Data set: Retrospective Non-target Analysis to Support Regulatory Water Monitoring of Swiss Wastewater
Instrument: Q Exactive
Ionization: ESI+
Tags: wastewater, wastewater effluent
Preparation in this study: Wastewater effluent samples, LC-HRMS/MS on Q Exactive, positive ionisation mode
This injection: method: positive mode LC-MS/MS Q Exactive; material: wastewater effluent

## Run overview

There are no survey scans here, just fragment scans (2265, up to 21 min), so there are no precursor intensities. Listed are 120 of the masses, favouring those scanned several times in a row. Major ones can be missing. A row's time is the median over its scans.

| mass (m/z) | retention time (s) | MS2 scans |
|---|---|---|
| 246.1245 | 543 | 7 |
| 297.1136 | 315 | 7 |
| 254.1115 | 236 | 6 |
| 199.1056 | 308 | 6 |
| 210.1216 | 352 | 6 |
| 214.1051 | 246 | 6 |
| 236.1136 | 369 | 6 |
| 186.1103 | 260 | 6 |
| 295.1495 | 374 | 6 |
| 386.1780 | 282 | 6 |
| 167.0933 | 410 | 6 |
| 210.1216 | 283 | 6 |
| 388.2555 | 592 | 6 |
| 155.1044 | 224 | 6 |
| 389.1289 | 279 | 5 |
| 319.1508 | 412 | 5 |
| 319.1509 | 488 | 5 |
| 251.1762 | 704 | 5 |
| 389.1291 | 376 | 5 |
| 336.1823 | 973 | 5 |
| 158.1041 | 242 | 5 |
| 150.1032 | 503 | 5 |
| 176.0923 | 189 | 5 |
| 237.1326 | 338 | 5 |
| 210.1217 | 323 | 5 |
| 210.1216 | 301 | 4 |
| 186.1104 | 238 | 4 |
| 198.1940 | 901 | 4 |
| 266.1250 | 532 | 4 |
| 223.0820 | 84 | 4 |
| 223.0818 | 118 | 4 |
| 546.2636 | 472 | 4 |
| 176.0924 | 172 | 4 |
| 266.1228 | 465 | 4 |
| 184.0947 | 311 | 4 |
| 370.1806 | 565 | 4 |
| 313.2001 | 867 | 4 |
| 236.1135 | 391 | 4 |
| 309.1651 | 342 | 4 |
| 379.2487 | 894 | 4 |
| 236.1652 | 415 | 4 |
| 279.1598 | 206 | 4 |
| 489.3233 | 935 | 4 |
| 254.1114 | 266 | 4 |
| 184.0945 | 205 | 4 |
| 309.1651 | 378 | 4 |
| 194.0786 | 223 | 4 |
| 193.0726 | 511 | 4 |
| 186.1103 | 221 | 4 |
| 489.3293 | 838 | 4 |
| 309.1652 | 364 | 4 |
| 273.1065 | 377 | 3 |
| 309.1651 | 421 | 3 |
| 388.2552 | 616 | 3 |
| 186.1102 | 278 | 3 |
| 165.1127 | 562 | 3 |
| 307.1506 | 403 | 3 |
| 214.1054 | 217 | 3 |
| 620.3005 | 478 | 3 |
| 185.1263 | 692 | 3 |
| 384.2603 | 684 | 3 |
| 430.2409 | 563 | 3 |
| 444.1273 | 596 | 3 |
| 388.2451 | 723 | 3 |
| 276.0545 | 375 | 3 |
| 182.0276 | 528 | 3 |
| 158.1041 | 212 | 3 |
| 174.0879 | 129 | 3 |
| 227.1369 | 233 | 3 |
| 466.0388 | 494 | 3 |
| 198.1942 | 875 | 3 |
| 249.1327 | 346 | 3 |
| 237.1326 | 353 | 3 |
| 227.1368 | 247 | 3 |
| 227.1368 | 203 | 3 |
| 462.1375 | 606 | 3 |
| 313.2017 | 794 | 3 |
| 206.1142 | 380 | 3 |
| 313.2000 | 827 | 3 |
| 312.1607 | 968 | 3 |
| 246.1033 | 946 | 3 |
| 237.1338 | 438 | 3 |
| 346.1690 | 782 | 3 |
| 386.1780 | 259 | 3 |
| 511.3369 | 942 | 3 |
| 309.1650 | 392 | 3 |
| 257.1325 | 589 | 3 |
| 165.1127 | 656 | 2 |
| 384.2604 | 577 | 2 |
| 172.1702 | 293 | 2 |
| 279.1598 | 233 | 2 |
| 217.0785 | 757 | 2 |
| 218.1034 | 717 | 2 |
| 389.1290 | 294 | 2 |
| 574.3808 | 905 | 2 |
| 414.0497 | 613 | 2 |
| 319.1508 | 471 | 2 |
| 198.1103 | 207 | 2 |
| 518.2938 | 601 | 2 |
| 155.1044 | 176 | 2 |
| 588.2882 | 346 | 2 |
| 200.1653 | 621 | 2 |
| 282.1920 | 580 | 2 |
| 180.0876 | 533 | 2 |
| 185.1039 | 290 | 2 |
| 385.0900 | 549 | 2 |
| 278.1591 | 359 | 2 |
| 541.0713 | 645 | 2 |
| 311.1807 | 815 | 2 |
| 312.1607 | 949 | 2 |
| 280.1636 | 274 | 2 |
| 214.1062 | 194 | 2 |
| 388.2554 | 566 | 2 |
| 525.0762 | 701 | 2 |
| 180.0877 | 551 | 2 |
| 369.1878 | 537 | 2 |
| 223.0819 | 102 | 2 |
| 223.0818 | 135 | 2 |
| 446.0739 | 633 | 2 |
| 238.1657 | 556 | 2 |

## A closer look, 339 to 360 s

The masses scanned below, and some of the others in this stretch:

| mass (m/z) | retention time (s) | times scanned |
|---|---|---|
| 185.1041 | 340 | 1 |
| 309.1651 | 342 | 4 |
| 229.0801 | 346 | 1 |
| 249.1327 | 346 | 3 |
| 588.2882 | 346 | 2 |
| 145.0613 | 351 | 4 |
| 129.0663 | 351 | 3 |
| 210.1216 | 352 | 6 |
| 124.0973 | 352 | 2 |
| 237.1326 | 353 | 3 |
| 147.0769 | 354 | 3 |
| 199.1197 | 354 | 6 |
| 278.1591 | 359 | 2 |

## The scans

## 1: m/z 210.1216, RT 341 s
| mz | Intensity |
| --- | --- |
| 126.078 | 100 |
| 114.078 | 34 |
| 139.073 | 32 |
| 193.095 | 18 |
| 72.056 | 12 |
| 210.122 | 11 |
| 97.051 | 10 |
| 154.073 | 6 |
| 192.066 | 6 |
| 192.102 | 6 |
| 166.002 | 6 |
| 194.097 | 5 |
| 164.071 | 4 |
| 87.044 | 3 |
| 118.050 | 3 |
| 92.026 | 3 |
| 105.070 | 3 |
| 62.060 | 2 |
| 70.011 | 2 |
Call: Ion C6H12N9+, likely [M+H]+ of C6H11N9; structure open. (p = 0.91)

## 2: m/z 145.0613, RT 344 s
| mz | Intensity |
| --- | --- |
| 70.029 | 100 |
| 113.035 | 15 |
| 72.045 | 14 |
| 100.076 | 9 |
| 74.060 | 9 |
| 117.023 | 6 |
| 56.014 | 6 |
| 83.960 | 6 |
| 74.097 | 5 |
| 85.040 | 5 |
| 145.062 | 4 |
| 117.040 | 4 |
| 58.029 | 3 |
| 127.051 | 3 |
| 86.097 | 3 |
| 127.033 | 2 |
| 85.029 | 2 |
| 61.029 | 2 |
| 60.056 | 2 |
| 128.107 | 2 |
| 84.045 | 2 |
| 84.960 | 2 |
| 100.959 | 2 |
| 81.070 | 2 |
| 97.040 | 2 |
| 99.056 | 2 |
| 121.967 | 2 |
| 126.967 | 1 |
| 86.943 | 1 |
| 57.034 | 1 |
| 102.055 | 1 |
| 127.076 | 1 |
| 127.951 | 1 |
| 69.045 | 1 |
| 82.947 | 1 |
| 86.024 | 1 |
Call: Ion C5H9N2O3+, likely [M+H]+ of C5H8N2O3; structure open. (p = 0.87).
Peaks: 56.014: C2H2NO+ | 70.029: C3H4NO+ | 72.045: C3H6NO+ | 74.060: C3H8NO+ | 85.040: C3H5N2O+ | 113.035: C4H5N2O2+ | 145.062: C5H9N2O3+ (precursor)

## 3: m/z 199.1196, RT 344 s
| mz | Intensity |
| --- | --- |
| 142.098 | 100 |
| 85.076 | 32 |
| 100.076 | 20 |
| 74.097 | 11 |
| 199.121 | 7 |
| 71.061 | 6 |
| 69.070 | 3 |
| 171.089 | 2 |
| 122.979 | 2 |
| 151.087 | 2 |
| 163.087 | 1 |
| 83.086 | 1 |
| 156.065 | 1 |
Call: Likely Mebicar, CN1C(=O)N(C)C2C1N(C)C(=O)N2C (C8H14N4O2, [M+H]+). (p = 0.70).
Peaks: 71.061: C3H7N2+ | 74.097: C4H12N+ | 85.076: C4H9N2+ | 100.076: C5H10NO+ | 142.098: C6H12N3O+ | 199.121: C8H15N4O2+ (precursor)
Structure candidates for C8H14N4O2 [M+H]+, most likely first: Mebicar, CN1C(=O)N(C)C2C1N(C)C(=O)N2C (0.70) | not listed (0.30)

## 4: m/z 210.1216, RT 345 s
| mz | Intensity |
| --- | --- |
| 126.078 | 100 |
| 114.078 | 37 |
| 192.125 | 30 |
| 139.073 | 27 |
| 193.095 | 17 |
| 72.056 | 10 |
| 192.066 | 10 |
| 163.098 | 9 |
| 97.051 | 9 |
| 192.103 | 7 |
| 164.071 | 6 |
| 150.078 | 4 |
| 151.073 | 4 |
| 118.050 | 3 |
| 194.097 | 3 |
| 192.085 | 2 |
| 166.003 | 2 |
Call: Ion C6H12N9+, likely [M+H]+ of C6H11N9; structure open. (p = 0.90)

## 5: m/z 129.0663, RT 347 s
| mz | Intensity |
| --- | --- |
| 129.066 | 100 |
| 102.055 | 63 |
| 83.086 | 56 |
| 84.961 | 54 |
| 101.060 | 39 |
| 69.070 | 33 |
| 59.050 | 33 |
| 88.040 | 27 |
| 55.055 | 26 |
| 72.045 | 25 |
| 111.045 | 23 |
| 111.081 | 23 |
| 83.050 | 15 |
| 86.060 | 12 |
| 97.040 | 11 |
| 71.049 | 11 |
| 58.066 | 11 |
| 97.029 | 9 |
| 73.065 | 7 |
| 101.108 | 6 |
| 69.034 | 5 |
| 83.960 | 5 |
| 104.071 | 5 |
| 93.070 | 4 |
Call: The ion is C5H9N2O2+.

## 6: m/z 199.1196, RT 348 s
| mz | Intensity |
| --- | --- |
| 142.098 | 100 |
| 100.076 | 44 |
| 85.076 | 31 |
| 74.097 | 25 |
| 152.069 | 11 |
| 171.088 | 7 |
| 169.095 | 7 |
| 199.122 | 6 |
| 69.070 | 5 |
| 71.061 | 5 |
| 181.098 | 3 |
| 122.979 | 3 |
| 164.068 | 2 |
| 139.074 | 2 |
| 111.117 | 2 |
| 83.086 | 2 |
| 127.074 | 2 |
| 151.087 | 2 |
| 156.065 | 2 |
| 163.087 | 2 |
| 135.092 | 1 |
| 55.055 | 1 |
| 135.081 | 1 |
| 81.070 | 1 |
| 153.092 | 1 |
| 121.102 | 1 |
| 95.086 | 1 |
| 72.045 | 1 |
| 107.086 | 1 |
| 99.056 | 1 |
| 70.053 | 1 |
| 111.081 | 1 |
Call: Ion C8H15N4O2+, likely [M+H]+ of C8H14N4O2; structure open. (p = 0.85).
Peaks: 69.070: C5H9+ | 71.061: C3H7N2+ | 74.097: C4H12N+ | 85.076: C4H9N2+ | 100.076: C5H10NO+ | 142.098: C6H12N3O+ | 171.088: C6H11N4O2+ | 199.122: C8H15N4O2+ (precursor)

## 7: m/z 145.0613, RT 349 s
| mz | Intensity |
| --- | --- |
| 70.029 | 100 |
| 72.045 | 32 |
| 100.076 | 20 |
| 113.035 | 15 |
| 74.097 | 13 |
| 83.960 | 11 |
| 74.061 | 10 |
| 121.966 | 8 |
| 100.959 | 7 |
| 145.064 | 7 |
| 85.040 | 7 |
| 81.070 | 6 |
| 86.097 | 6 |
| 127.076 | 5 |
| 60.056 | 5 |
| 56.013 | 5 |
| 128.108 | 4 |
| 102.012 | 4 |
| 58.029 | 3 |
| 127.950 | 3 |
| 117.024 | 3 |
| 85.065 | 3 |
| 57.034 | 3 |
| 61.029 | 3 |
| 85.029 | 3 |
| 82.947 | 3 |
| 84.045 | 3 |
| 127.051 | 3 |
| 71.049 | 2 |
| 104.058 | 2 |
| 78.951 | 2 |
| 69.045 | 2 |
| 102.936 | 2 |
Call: Ion C5H9N2O3+, likely [M+H]+ of C5H8N2O3; structure open. (p = 0.87).
Peaks: 56.013: C2H2NO+ | 70.029: C3H4NO+ | 72.045: C3H6NO+ | 74.061: C3H8NO+ | 85.040: C3H5N2O+ | 113.035: C4H5N2O2+

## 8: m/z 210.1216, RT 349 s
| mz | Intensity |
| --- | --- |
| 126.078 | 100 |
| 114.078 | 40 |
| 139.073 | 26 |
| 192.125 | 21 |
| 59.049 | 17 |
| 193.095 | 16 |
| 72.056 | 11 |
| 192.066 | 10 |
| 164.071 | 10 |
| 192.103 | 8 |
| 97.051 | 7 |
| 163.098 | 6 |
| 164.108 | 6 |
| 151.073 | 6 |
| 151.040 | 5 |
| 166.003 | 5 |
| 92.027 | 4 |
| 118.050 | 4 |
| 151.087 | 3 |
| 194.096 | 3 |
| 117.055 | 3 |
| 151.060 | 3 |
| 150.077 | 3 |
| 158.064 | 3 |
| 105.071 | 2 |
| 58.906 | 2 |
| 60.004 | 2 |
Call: Ion formula probably C6H12N9+. This spectrum alone may not be enough to confirm it. (p = 0.80)

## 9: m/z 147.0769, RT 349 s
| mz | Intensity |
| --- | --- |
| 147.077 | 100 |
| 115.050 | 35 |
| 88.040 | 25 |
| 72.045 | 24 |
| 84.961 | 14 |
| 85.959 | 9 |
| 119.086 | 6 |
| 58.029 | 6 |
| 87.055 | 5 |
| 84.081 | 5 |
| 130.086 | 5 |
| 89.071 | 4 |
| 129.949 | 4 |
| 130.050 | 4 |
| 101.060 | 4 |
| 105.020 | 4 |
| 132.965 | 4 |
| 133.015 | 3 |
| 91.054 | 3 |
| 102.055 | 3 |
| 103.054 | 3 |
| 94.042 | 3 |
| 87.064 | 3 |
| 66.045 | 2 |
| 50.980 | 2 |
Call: Ion C5H11N2O3+, likely [M+H]+ of C5H10N2O3; structure open. (p = 0.89).
Peaks: 58.029: C2H4NO+ | 72.045: C3H6NO+ | 87.055: C3H7N2O+ | 88.040: C3H6NO2+ | 89.071: C3H9N2O+ | 102.055: C4H8NO2+ | 115.050: C4H7N2O2+ | 130.050: C5H8NO3+ | 147.077: C5H11N2O3+ (precursor)

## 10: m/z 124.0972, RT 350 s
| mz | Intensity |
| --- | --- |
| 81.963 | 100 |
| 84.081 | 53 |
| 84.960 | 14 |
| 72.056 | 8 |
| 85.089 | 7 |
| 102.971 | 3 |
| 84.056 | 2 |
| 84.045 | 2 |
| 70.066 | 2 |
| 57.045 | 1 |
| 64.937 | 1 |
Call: Formula: undetermined. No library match.

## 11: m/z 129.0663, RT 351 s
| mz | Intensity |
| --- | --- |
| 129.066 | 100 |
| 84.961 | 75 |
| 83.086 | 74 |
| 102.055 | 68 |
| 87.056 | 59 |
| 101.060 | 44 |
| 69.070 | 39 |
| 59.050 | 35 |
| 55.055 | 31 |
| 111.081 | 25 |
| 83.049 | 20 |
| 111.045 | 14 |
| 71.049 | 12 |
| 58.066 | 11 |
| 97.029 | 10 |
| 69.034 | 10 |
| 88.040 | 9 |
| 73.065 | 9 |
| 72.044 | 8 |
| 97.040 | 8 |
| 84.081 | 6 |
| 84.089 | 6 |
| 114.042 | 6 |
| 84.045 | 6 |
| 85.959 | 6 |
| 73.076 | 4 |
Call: Ion C5H9N2O2+, likely [M+H]+ of C5H8N2O2; structure open.

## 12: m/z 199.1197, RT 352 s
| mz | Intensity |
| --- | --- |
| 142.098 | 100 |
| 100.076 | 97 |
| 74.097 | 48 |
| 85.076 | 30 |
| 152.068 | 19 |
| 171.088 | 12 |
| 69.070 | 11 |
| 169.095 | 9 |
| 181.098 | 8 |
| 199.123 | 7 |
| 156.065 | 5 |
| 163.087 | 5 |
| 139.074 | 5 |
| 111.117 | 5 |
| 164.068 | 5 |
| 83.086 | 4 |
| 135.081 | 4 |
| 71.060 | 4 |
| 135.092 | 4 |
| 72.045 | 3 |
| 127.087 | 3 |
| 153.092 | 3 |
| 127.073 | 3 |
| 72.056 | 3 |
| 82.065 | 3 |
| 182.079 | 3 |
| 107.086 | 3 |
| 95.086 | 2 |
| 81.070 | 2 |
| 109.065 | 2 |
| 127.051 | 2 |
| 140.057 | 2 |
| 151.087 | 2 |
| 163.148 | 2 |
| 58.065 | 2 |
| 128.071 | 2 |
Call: Ion C8H15N4O2+, likely [M+H]+ of C8H14N4O2; structure open. (p = 0.88).
Peaks: 69.070: C5H9+ | 74.097: C4H12N+ | 85.076: C4H9N2+ | 100.076: C5H10NO+ | 142.098: C6H12N3O+ | 171.088: C6H11N4O2+

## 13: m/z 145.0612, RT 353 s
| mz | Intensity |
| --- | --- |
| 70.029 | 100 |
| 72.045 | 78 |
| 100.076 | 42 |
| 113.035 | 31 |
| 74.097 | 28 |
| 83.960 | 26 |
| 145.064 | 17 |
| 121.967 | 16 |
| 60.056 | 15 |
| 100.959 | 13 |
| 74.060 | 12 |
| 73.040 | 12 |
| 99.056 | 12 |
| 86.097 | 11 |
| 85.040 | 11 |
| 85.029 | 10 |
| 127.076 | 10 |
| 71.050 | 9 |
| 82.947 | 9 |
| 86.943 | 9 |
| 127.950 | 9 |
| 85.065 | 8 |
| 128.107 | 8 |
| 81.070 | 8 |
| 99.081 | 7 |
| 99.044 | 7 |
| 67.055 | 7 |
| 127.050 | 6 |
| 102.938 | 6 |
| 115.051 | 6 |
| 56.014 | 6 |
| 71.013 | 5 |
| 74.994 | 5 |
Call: Ion C5H9N2O3+, likely [M+H]+ of C5H8N2O3; structure open. (p = 0.84).
Peaks: 56.014: C2H2NO+ | 70.029: C3H4NO+ | 71.013: C3H3O2+ | 71.050: C4H7O+ | 72.045: C3H6NO+ | 73.040: C2H5N2O+ | 74.060: C3H8NO+ | 85.029: C4H5O2+ | 85.040: C3H5N2O+ | 99.056: C4H7N2O+ | 113.035: C4H5N2O2+ | 115.051: C4H7N2O2+ | 127.050: C5H7N2O2+

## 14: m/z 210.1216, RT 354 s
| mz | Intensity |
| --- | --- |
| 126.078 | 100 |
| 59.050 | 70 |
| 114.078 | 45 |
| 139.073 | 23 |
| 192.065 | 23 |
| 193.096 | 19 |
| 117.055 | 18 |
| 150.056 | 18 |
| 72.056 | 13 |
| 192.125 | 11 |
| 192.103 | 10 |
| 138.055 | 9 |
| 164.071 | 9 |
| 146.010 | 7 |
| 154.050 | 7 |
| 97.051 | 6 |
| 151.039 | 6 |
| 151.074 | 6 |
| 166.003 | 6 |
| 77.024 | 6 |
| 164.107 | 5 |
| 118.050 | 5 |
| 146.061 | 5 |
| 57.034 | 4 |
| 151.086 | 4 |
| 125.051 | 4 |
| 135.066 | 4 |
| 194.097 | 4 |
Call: Ion C6H12N9+, likely [M+H]+ of C6H11N9; structure open. This scan alone may not settle the call. (p = 0.86)

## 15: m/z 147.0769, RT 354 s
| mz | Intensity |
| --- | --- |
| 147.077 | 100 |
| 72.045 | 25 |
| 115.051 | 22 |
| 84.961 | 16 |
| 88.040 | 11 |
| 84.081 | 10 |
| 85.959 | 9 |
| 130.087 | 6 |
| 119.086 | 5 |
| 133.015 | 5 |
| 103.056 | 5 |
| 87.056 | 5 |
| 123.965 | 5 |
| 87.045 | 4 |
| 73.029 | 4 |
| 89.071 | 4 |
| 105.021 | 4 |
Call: Ion C5H11N2O3+, likely [M+H]+ of C5H10N2O3; structure open. (p = 0.76).
Peaks: 72.045: C3H6NO+ | 73.029: C3H5O2+ | 87.045: C4H7O2+ | 87.056: C3H7N2O+ | 88.040: C3H6NO2+ | 89.071: C3H9N2O+ | 115.051: C4H7N2O2+ | 147.077: C5H11N2O3+ (precursor)
Structure candidates for C5H10N2O3 [M+H]+, most likely first: Glutamine, NC(=O)CCC(N)C(=O)O (0.08) | 4,5-dimethoxyimidazolidin-2-one, COC1NC(=O)NC1OC (0.06) | beta-Ala-Gly, NCCC(=O)NCC(=O)O (0.03) | not listed (0.83)

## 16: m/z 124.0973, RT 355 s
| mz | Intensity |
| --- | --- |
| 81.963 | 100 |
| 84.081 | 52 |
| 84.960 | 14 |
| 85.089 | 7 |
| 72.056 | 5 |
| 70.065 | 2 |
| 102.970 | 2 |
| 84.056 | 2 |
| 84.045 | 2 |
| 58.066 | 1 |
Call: Formula: undetermined. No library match.

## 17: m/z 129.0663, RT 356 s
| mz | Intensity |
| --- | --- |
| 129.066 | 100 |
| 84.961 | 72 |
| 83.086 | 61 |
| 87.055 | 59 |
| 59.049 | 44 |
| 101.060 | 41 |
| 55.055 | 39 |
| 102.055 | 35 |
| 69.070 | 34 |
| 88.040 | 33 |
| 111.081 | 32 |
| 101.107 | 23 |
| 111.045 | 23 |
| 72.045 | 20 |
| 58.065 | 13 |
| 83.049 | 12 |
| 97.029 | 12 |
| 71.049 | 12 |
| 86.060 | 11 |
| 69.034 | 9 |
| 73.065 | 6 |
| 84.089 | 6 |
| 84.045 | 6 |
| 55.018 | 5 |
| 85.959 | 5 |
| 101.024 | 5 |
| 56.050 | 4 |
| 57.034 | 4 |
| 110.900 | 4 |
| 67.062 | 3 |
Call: The ion is C5H9N2O2+.

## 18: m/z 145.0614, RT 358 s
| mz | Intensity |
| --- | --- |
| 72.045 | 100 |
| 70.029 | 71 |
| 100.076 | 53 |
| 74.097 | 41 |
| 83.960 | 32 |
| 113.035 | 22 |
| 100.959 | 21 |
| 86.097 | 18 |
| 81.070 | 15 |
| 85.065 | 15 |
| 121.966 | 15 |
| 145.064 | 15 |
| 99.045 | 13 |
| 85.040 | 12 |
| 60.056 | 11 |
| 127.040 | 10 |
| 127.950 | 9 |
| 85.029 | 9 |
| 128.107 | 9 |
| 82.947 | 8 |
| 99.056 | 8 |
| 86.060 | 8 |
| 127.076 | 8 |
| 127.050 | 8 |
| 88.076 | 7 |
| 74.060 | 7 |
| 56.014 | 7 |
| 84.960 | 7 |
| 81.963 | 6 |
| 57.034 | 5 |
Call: Ion C5H9N2O3+, likely [M+H]+ of C5H8N2O3; structure open.

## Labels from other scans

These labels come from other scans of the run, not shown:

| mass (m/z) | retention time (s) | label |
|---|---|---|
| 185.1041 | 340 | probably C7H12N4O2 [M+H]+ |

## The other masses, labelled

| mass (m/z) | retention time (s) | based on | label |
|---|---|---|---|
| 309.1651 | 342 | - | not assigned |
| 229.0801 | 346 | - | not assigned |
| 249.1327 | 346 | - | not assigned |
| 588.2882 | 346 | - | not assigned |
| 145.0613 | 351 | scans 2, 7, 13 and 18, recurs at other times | probably C5H8N2O3 [M+H]+ (perhaps background, or a peak's tail) |
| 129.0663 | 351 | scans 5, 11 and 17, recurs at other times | probably C5H8N2O2 [M+H]+ (perhaps background, or a peak's tail) |
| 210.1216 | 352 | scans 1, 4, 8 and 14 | probably C6H11N9 [M+H]+ |
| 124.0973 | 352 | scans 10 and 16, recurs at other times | not assigned (perhaps background, or a peak's tail) |
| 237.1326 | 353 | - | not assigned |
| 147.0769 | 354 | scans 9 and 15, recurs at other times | probably C5H10N2O3 [M+H]+ (perhaps background, or a peak's tail) |
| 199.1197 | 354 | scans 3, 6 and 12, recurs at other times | likely Mebicar, C8H14N4O2 [M+H]+ (perhaps background, or a peak's tail) |
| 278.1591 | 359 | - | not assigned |